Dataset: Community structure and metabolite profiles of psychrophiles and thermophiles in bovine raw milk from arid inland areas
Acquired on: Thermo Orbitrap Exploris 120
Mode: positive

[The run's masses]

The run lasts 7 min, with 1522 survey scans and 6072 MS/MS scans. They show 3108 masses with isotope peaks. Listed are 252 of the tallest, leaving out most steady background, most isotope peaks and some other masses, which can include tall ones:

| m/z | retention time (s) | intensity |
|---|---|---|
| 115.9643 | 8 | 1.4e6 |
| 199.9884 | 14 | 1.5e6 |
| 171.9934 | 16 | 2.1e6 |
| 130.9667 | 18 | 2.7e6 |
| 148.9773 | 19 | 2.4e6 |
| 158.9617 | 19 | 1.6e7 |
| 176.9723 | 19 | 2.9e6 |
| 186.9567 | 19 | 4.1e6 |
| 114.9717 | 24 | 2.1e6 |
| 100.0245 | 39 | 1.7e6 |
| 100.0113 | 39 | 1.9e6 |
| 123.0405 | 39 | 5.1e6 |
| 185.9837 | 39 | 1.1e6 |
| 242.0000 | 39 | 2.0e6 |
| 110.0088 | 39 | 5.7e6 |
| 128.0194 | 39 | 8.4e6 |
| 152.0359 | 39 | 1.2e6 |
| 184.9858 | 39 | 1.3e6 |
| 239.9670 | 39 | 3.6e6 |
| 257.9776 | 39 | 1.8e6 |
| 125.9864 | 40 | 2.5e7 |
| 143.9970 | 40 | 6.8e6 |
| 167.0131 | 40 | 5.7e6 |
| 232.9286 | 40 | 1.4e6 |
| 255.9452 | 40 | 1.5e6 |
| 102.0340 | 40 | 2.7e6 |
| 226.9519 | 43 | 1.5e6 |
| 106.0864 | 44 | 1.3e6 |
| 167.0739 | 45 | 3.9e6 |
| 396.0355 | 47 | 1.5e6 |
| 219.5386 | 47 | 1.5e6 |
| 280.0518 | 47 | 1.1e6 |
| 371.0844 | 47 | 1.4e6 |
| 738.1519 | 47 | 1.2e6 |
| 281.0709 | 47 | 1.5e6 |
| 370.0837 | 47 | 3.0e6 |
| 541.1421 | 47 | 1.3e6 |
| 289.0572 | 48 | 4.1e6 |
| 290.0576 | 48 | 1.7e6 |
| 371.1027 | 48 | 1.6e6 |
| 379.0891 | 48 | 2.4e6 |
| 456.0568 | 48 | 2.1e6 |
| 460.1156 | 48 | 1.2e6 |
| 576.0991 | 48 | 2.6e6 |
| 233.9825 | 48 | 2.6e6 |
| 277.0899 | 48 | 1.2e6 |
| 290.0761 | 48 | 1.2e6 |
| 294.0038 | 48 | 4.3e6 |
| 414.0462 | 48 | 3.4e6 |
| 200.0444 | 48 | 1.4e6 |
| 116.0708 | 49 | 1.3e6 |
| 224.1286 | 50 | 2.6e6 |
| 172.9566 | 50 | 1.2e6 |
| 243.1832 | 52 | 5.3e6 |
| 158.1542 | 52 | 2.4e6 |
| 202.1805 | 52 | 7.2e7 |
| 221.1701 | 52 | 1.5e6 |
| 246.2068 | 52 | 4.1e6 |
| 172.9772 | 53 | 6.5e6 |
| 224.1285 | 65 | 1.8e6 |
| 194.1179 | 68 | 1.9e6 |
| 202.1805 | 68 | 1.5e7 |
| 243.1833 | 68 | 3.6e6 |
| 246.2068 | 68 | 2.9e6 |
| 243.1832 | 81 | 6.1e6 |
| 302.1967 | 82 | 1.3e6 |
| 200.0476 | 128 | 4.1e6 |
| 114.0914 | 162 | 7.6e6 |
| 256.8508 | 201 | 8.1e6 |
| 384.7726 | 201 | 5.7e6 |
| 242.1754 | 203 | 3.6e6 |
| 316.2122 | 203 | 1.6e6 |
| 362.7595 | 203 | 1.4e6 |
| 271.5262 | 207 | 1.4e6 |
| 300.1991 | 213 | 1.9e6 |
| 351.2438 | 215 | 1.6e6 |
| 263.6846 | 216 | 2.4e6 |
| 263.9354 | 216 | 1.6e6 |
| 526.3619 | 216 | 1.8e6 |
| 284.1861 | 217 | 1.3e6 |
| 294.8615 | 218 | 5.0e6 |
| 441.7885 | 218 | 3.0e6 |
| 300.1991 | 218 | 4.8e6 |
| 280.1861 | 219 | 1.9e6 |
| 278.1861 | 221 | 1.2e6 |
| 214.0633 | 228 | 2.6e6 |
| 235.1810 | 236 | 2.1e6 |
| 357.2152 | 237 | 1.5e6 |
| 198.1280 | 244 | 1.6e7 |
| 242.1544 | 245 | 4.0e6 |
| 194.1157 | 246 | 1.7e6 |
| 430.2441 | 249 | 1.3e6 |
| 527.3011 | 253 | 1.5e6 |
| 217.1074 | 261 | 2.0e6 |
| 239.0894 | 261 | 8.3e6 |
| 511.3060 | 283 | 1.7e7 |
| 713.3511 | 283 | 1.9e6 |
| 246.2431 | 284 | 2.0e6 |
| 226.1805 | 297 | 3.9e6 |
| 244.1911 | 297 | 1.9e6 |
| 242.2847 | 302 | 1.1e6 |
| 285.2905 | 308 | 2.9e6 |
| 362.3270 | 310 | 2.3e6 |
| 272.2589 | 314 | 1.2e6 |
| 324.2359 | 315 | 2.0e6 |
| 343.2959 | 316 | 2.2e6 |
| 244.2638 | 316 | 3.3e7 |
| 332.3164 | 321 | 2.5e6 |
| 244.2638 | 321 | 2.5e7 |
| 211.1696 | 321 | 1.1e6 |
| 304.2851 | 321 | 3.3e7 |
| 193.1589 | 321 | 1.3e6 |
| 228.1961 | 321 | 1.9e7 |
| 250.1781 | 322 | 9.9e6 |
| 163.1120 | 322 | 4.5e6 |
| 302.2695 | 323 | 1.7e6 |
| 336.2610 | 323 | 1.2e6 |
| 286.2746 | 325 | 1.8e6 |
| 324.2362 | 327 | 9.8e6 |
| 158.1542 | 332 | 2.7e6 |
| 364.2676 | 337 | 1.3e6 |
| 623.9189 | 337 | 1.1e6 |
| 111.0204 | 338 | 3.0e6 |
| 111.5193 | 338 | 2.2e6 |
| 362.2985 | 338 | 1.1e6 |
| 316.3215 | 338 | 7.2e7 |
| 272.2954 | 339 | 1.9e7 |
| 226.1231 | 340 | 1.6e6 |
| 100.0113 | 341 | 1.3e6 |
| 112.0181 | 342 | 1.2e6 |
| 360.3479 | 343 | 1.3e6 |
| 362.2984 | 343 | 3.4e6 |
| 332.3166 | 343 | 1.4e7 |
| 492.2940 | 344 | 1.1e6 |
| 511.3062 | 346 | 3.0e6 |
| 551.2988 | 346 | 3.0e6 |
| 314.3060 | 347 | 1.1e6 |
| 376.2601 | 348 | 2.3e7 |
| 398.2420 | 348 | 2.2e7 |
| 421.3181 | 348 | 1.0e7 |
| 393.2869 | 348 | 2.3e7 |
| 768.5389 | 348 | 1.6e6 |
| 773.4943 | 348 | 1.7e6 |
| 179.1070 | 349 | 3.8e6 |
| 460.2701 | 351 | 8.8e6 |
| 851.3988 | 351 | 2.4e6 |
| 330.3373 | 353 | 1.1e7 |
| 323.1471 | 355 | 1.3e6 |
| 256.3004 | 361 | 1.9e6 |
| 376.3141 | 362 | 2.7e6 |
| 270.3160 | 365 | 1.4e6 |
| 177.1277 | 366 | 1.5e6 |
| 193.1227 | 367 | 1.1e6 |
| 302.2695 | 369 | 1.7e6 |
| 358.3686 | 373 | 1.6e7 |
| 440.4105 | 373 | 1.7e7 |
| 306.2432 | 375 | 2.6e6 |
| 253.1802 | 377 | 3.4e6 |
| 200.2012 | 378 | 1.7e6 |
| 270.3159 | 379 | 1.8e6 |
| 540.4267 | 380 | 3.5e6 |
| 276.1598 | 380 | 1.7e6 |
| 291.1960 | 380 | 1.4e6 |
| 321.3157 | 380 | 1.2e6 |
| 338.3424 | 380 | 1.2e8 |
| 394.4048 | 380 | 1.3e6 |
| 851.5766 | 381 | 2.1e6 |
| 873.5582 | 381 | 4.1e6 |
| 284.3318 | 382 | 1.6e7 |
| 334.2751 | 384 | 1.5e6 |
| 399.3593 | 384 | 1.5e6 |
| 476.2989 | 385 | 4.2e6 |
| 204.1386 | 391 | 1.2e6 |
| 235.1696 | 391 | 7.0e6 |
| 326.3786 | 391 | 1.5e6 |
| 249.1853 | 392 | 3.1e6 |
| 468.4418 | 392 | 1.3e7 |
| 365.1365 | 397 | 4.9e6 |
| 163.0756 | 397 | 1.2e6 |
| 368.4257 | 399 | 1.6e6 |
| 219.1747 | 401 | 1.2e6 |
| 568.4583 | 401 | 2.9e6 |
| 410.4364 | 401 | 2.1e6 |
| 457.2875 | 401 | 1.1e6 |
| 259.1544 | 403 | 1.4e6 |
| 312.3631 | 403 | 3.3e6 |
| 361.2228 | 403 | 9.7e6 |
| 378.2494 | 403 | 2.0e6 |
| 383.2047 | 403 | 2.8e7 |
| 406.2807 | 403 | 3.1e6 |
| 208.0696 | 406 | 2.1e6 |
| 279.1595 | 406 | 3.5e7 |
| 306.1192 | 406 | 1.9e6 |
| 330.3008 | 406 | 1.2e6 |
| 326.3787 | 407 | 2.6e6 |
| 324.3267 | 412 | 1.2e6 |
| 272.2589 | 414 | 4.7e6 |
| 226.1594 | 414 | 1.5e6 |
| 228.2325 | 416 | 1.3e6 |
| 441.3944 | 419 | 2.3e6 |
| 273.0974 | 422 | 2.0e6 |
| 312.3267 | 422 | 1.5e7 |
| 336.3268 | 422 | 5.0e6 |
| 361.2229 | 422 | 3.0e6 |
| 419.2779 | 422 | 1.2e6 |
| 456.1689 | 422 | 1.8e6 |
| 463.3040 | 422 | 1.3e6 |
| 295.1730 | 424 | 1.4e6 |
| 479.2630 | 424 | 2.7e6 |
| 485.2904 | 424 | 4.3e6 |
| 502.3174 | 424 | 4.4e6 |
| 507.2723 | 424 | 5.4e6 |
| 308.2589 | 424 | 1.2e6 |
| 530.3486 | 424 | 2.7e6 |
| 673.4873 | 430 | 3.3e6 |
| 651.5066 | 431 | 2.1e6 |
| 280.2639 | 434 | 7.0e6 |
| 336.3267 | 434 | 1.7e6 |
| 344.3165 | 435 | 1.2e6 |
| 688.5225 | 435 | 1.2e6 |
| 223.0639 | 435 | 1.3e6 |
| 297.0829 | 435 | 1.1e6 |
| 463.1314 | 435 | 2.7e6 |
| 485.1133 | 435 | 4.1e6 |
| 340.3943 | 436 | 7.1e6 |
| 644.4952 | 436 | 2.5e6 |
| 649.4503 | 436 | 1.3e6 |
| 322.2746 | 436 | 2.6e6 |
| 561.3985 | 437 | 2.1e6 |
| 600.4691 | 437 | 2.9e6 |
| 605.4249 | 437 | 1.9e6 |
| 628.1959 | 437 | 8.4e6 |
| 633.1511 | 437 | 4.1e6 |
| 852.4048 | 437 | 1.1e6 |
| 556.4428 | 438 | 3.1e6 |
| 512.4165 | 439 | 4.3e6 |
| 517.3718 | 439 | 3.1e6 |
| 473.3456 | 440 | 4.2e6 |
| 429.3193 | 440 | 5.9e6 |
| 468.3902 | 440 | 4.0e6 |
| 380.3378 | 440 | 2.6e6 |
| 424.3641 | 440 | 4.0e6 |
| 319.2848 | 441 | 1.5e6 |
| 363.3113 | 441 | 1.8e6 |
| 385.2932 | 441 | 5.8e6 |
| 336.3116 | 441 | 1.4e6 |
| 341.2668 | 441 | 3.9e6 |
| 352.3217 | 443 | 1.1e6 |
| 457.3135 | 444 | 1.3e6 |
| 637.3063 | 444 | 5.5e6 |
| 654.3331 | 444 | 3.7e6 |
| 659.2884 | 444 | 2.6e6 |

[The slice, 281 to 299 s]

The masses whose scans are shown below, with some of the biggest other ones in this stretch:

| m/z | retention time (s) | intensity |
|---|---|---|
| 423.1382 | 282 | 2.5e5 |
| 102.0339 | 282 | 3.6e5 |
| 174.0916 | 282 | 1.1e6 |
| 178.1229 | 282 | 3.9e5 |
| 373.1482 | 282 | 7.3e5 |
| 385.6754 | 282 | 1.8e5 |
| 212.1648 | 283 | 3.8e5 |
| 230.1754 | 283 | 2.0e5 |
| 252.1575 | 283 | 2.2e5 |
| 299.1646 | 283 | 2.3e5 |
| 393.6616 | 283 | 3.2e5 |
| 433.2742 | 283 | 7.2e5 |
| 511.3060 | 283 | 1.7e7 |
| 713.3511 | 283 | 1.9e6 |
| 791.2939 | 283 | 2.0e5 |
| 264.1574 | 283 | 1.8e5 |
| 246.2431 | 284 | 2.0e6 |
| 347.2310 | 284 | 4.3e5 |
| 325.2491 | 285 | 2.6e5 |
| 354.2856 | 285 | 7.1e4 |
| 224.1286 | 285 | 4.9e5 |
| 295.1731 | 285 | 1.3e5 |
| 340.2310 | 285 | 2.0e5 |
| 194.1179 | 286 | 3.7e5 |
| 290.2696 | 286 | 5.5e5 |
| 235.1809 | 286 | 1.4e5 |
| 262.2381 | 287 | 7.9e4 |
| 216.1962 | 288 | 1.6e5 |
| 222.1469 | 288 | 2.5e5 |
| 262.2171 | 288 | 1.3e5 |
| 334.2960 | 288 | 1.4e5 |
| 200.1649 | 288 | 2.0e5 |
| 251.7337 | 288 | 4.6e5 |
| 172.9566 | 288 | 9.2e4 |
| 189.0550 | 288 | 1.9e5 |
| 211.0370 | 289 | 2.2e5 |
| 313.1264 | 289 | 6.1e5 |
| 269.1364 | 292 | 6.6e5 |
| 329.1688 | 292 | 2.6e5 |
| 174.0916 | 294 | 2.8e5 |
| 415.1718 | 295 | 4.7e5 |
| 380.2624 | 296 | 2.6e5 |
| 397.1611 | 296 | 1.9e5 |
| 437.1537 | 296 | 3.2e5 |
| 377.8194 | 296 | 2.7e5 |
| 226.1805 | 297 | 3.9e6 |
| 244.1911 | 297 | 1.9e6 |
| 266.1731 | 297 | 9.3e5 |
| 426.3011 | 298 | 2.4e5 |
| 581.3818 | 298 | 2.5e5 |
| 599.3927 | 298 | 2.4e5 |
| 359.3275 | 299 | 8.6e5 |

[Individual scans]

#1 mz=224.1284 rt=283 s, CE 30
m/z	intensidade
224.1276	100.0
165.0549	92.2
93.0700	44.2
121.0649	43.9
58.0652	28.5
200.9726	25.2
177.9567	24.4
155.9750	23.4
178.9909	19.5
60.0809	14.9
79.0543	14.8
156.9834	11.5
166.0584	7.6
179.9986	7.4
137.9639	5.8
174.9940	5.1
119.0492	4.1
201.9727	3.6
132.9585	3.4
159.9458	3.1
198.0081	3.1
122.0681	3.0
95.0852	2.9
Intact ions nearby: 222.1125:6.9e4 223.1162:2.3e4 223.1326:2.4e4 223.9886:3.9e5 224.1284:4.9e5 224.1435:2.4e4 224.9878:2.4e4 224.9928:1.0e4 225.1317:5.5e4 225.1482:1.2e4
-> Composition C12H18NO3+; not identified further.
Assigned peaks:
224.1276 precursor
165.0549 C9H9O3+ (loss of C3H9N)
121.0649 C8H9O+ (loss of C4H9NO2)
119.0492 C8H7O+ (loss of C4H11NO2)
93.0700 C7H9+ (loss of C5H9NO3)
79.0543 C6H7+ (loss of C6H11NO3)
60.0809 C3H10N+ (loss of C9H8O3)
58.0652 C3H8N+ (loss of C9H10O3)

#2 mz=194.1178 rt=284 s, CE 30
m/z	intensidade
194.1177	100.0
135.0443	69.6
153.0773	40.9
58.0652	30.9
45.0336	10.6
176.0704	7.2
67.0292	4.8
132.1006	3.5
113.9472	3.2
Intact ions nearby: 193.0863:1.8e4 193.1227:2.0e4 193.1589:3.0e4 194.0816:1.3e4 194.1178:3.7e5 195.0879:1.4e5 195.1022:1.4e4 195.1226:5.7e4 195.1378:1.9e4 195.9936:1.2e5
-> Composition C11H16NO2+; not identified further.
Possible structures for C11H15NO2 [M+H]+ (probability):
1,3-Benzodioxolylbutanamine, CCC(N)Cc1ccc2c(c1)OCO2 0.20
none of these 0.80
Assigned peaks:
194.1177 precursor
135.0443 C8H7O2+ (loss of C3H9N)
58.0652 C3H8N+ (loss of C8H8O2)
45.0336 C2H5O+ (loss of C9H11NO)

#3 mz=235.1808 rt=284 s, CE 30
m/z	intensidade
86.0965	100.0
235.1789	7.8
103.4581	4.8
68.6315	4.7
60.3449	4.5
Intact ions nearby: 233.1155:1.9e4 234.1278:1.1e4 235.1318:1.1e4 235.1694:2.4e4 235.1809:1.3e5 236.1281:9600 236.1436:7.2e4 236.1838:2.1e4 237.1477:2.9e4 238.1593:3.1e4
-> Ion C14H23N2O+, likely [M+H]+ of C14H22N2O; structure open. A better scan would help confirm this.
Assigned peaks:
235.1789 precursor
86.0965 C5H12N+ (loss of C9H11NO)

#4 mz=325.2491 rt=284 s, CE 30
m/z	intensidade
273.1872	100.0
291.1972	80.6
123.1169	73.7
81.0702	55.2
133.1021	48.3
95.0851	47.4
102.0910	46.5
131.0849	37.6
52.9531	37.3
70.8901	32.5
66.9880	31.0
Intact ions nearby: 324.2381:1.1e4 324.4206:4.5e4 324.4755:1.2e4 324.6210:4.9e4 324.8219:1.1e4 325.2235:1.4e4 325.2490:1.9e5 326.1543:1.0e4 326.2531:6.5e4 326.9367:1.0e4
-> Ion formula probably C18H33N2O3+. A better scan would help confirm this.
Assigned peaks:
133.1021 C10H13+ (loss of C8H20N2O3)
131.0849 C10H11+
123.1169 C9H15+
102.0910 C5H12NO+
95.0851 C7H11+
81.0702 C6H9+

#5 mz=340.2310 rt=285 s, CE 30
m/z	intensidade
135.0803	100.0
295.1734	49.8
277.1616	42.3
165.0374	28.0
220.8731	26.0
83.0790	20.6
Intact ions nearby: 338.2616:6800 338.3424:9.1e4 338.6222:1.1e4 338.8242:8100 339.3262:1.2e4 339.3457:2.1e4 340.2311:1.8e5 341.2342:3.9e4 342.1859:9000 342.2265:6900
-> Ion formula probably C19H34NO2S+.
Possible structures for C19H33NO2S [M+H]+ (probability):
CCCCCCCSc1cc(OC)c(CCN(C)C)cc1OC 0.20
none of these 0.80
Assigned peaks:
295.1734 C17H27O2S+ (loss of C2H7N)
277.1616 C17H25OS+
165.0374 C9H9OS+
135.0803 C9H11O+

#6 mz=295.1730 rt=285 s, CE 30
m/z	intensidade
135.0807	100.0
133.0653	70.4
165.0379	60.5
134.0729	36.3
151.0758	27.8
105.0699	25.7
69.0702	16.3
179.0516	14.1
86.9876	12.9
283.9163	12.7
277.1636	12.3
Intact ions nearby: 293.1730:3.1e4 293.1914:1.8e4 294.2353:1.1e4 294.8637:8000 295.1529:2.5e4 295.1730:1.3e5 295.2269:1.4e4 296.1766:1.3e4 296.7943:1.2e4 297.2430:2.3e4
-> Comes out with scan 5, whose fragments include this mass, so it may be a piece broken off in the ion source. Going by this scan only: Ion formula probably C17H27O2S+.
Assigned peaks:
165.0379 C9H9OS+ (loss of C8H18O)
151.0758 C9H11O2+ (loss of C8H16S)
135.0807 C9H11O+ (loss of C8H16OS)
134.0729 C9H10O+•
133.0653 C9H9O+ (loss of C8H18OS)
105.0699 C8H9+ (loss of C9H18O2S)
69.0702 C5H9+

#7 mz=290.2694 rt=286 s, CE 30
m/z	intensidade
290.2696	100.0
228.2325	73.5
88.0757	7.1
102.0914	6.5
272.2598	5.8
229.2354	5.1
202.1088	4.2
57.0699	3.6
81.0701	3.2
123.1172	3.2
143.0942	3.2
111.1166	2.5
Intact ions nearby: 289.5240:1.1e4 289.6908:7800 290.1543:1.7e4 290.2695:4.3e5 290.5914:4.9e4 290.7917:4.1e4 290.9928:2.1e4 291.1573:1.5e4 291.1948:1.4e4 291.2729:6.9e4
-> Ion C16H36NO3+, likely [M+H]+ of C16H35NO3; structure open.
Possible structures for C16H35NO3 [M+H]+ (probability):
N,N-bis(2-hydroxyethyl)dodecan-1-amine oxide, CCCCCCCCCCCC[N+]([O-])(CCO)CCO 0.23
2-[decyl-[2-(2-hydroxyethoxy)ethyl]amino]ethanol, CCCCCCCCCCN(CCO)CCOCCO 0.21
1-[bis(2-hydroxyethyl)amino]dodecan-2-ol, CCCCCCCCCCC(O)CN(CCO)CCO 0.05
none of these 0.51
Assigned peaks:
290.2696 precursor
272.2598 C16H34NO2+ (loss of H2O)
228.2325 C14H30NO+ (loss of C2H6O2)
123.1172 C9H15+
102.0914 C5H12NO+ (loss of C11H24O2)
88.0757 C4H10NO+
81.0701 C6H9+
57.0699 C4H9+

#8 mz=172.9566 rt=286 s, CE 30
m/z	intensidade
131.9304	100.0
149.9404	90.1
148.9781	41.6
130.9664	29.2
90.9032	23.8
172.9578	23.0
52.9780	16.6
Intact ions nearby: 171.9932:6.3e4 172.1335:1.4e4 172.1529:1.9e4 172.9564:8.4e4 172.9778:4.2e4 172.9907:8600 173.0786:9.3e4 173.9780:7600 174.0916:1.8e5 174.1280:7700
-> Likely inorganic or metal-containing ion. The spectrum may be mixed.

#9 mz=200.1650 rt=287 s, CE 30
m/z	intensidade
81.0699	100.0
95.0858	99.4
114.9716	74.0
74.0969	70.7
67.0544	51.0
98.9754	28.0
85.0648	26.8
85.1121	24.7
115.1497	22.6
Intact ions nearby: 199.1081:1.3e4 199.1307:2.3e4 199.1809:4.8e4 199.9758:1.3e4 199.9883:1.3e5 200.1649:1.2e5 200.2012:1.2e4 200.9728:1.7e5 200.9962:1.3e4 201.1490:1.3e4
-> Composition C11H22NO2+; not identified further.
Assigned peaks:
95.0858 C7H11+ (loss of C4H11NO2)
85.0648 C5H9O+ (loss of C6H13NO)
81.0699 C6H9+ (loss of C5H13NO2)
67.0544 C5H7+ (loss of C6H15NO2)

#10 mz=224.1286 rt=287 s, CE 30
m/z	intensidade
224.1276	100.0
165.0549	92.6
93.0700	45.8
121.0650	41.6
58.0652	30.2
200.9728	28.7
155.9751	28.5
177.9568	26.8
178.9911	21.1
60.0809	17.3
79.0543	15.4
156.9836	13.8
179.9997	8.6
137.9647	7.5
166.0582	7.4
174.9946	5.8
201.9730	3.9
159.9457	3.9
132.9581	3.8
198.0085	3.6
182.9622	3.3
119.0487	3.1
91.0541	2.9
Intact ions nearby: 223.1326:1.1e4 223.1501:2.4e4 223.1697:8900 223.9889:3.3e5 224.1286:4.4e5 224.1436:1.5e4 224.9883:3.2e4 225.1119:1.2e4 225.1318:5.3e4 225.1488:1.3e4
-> Composition C12H18NO3+; not identified further.
Assigned peaks:
224.1276 precursor
165.0549 C9H9O3+ (loss of C3H9N)
121.0650 C8H9O+ (loss of C4H9NO2)
93.0700 C7H9+ (loss of C5H9NO3)
79.0543 C6H7+ (loss of C6H11NO3)
60.0809 C3H10N+ (loss of C9H8O3)
58.0652 C3H8N+ (loss of C9H10O3)

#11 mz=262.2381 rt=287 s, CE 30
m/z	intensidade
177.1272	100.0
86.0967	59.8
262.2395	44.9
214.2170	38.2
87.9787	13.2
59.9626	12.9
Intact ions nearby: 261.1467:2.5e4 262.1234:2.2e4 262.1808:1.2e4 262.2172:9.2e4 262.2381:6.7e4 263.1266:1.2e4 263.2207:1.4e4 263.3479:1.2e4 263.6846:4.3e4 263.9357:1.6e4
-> Composition C14H32NO3+; not identified further. A better scan would help confirm this. The spectrum may be mixed.

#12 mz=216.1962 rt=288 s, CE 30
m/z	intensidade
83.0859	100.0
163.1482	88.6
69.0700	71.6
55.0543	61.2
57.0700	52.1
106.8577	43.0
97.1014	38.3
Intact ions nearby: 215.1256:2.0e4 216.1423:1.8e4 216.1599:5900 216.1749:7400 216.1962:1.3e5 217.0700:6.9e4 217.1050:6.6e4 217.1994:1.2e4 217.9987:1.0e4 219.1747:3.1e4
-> Composition C12H26NO2+; not identified further.
Assigned peaks:
163.1482 C12H19+ (loss of 2 H2O + NH3)
97.1014 C7H13+ (loss of C5H13NO2)
83.0859 C6H11+ (loss of C6H15NO2)
69.0700 C5H9+ (loss of C7H17NO2)
57.0700 C4H9+ (loss of C8H17NO2)
55.0543 C4H7+ (loss of C8H19NO2)

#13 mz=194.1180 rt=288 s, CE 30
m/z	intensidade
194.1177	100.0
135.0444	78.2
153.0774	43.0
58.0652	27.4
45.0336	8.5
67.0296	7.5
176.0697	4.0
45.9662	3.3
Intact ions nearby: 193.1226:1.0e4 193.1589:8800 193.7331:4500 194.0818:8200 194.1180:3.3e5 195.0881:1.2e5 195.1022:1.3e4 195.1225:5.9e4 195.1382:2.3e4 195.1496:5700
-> Composition C11H16NO2+; not identified further.
Possible structures for C11H15NO2 [M+H]+ (probability):
1,3-Benzodioxolylbutanamine, CCC(N)Cc1ccc2c(c1)OCO2 0.07
CNC(C)Cc1cccc(C(=O)O)c1 (in silico) 0.03
none of these 0.90
Assigned peaks:
194.1177 precursor
135.0444 C8H7O2+ (loss of C3H9N)
58.0652 C3H8N+ (loss of C8H8O2)
45.0336 C2H5O+ (loss of C9H11NO)

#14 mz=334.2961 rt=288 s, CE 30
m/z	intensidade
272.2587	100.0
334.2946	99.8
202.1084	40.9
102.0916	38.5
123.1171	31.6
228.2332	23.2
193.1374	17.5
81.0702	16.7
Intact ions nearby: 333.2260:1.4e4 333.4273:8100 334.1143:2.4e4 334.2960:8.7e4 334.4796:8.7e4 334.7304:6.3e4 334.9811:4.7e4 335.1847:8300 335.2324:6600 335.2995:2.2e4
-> [M+H]+ of C18H39NO4; a weak lead is 2-[2-[decyl-[2-(2-hydroxyethoxy)ethyl]amino]ethoxy]ethanol, CCCCCCCCCCN(CCOCCO)CCOCCO or something close to it. Likely class: Organonitrogen compounds. A better scan would help confirm this. The spectrum may be mixed.
Assigned peaks:
334.2946 precursor
272.2587 C16H34NO2+ (loss of C2H6O2)
228.2332 C14H30NO+ (loss of C4H10O3)
123.1171 C9H15+
102.0916 C5H12NO+
81.0702 C6H9+

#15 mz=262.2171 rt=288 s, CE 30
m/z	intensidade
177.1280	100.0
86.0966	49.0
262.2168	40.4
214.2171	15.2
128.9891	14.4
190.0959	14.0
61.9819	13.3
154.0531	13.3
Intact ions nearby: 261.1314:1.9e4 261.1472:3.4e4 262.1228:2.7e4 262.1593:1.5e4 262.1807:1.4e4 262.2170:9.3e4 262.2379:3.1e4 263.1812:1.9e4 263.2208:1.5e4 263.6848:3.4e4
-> Composition C17H28NO+; not identified further.
Possible structures for C17H27NO [M+H]+ (probability):
2-tert-butyl-4-methyl-6-(piperidin-1-ylmethyl)phenol, Cc1cc(CN2CCCCC2)c(O)c(C(C)(C)C)c1 0.19
none of these 0.81
Assigned peaks:
262.2168 precursor
177.1280 C12H17O+ (loss of C5H11N)
86.0966 C5H12N+ (loss of C12H16O)

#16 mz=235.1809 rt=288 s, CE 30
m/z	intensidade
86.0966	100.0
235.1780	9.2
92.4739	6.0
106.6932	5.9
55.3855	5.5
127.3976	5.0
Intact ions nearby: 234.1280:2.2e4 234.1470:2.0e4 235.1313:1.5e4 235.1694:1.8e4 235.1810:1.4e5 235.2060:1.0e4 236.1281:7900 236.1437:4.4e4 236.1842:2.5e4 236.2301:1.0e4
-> Ion C14H23N2O+, likely [M+H]+ of C14H22N2O; structure open. A better scan would help confirm this.
Assigned peaks:
86.0966 C5H12N+ (loss of C9H11NO)

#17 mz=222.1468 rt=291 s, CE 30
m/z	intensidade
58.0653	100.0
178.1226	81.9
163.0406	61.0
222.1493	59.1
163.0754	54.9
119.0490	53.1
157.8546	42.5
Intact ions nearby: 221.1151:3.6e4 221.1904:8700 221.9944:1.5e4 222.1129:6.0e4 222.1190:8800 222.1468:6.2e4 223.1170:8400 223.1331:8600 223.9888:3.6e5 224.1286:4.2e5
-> Ion formula probably C11H21NNaO2+. The spectrum may be mixed.

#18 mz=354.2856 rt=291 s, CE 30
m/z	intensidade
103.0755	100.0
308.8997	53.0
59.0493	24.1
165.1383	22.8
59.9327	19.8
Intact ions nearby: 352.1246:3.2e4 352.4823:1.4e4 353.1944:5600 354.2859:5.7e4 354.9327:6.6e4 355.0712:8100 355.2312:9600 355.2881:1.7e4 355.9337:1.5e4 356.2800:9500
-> Ion formula probably C17H40NO6+. Likely class: Organooxygen compounds. A better scan would help confirm this. The spectrum may be mixed.
Possible structures for C17H36O6 [M+NH4]+ (probability):
CCCCOCCOCCOCOCCOCCOCCCC 0.13
CCCCCCOCCOCCOCCOCCOCCOC 0.04
none of these 0.83
Assigned peaks:
103.0755 C5H11O2+
59.0493 C3H7O+

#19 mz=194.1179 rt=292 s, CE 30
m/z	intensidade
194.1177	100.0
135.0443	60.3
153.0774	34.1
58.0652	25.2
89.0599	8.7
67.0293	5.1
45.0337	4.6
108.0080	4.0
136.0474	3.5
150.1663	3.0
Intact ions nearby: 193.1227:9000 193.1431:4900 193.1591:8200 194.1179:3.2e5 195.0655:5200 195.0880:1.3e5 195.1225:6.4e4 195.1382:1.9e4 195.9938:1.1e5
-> Composition C11H16NO2+; not identified further.
Possible structures for C11H15NO2 [M+H]+ (probability):
1,3-Benzodioxolylbutanamine, CCC(N)Cc1ccc2c(c1)OCO2 0.20
none of these 0.80
Assigned peaks:
194.1177 precursor
135.0443 C8H7O2+ (loss of C3H9N)
58.0652 C3H8N+ (loss of C8H8O2)
45.0337 C2H5O+ (loss of C9H11NO)

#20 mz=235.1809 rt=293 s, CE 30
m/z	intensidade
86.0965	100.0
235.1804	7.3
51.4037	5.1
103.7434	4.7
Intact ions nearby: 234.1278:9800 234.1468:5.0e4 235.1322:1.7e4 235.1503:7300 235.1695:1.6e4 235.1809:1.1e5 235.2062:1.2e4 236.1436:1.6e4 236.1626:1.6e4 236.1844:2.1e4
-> Ion C14H23N2O+, likely [M+H]+ of C14H22N2O; structure open. A better scan would help confirm this.
Assigned peaks:
235.1804 precursor
86.0965 C5H12N+ (loss of C9H11NO)

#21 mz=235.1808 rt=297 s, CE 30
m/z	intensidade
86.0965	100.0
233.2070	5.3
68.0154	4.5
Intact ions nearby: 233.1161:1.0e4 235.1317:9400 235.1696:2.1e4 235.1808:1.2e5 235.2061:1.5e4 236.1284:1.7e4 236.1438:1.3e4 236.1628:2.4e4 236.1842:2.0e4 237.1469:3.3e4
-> Ion C14H23N2O+, likely [M+H]+ of C14H22N2O; structure open.
Assigned peaks:
86.0965 C5H12N+ (loss of C9H11NO)

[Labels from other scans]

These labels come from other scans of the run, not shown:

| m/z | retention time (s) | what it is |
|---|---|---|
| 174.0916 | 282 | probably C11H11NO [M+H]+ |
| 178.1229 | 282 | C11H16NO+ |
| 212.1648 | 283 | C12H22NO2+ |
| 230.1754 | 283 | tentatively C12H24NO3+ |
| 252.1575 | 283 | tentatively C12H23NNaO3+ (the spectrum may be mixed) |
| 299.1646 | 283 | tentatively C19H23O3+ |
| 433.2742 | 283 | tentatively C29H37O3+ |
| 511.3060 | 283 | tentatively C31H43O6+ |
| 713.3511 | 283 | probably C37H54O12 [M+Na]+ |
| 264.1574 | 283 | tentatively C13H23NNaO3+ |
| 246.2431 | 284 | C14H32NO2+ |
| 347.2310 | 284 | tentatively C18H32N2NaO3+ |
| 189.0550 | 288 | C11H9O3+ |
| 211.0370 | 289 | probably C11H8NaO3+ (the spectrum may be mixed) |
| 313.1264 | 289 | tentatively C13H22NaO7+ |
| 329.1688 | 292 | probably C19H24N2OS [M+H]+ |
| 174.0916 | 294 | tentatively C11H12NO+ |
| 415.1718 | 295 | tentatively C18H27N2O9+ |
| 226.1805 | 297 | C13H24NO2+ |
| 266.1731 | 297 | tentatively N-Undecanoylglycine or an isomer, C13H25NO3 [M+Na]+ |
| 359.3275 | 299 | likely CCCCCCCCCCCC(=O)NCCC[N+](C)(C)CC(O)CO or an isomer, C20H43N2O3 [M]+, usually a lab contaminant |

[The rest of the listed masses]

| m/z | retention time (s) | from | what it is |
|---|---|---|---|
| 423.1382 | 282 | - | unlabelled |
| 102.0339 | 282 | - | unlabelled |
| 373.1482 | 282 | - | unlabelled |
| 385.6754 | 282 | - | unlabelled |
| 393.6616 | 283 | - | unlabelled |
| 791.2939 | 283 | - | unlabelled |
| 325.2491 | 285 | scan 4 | tentatively C18H33N2O3+ |
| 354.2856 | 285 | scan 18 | tentatively C17H40NO6+ (the spectrum may be mixed) |
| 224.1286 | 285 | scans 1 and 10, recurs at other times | C12H18NO3+ (perhaps background, or a peak's tail) |
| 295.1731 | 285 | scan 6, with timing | C17H27O2S+, probably an in-source fragment of the molecule that gives 340.2310 (tentatively C19H34NO2S+) |
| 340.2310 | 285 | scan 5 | tentatively C19H34NO2S+ |
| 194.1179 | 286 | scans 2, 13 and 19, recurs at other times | C11H16NO2+ (perhaps background, or a peak's tail) |
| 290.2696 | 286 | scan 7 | probably C16H35NO3 [M+H]+ |
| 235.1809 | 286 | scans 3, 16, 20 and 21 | probably C14H22N2O [M+H]+ |
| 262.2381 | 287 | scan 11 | probably C14H32NO3+ (the spectrum may be mixed) |
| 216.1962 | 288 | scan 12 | C12H26NO2+ |
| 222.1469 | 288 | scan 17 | tentatively C11H21NNaO2+ (the spectrum may be mixed) |
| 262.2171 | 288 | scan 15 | C17H28NO+ |
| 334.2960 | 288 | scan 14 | tentatively 2-[2-[decyl-[2-(2-hydroxyethoxy)ethyl]amino]ethoxy]ethanol or an isomer, C18H39NO4 [M+H]+ (the spectrum may be mixed), usually a lab contaminant |
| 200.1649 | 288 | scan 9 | C11H22NO2+ |
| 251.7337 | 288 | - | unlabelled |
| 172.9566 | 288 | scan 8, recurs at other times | probably an inorganic or metal-containing ion (perhaps background, or a peak's tail) |
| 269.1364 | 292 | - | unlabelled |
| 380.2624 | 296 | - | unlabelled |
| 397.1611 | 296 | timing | probably [M+H-H2O]+ of the molecule that gives 415.1718 (tentatively C18H26N2O9) |
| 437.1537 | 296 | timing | probably [M+Na]+ of the molecule that gives 415.1718 (tentatively C18H26N2O9) |
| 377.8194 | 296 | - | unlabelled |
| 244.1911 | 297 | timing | probably [M+H]+ of the molecule that gives 266.1731 (tentatively N-Undecanoylglycine or an isomer) |
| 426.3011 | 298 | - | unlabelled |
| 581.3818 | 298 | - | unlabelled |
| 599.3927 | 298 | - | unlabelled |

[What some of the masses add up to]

- At 295 s, 3 masses probably come from one molecule, C18H26N2O9: 415.1718 [M+H]+, 437.1537 [M+Na]+ and 397.1611 [M+H-H2O]+.
- At 297 s, 2 masses probably come from one molecule, tentatively N-Undecanoylglycine or an isomer (C13H25NO3): 266.1731 [M+Na]+ and 244.1911 [M+H]+.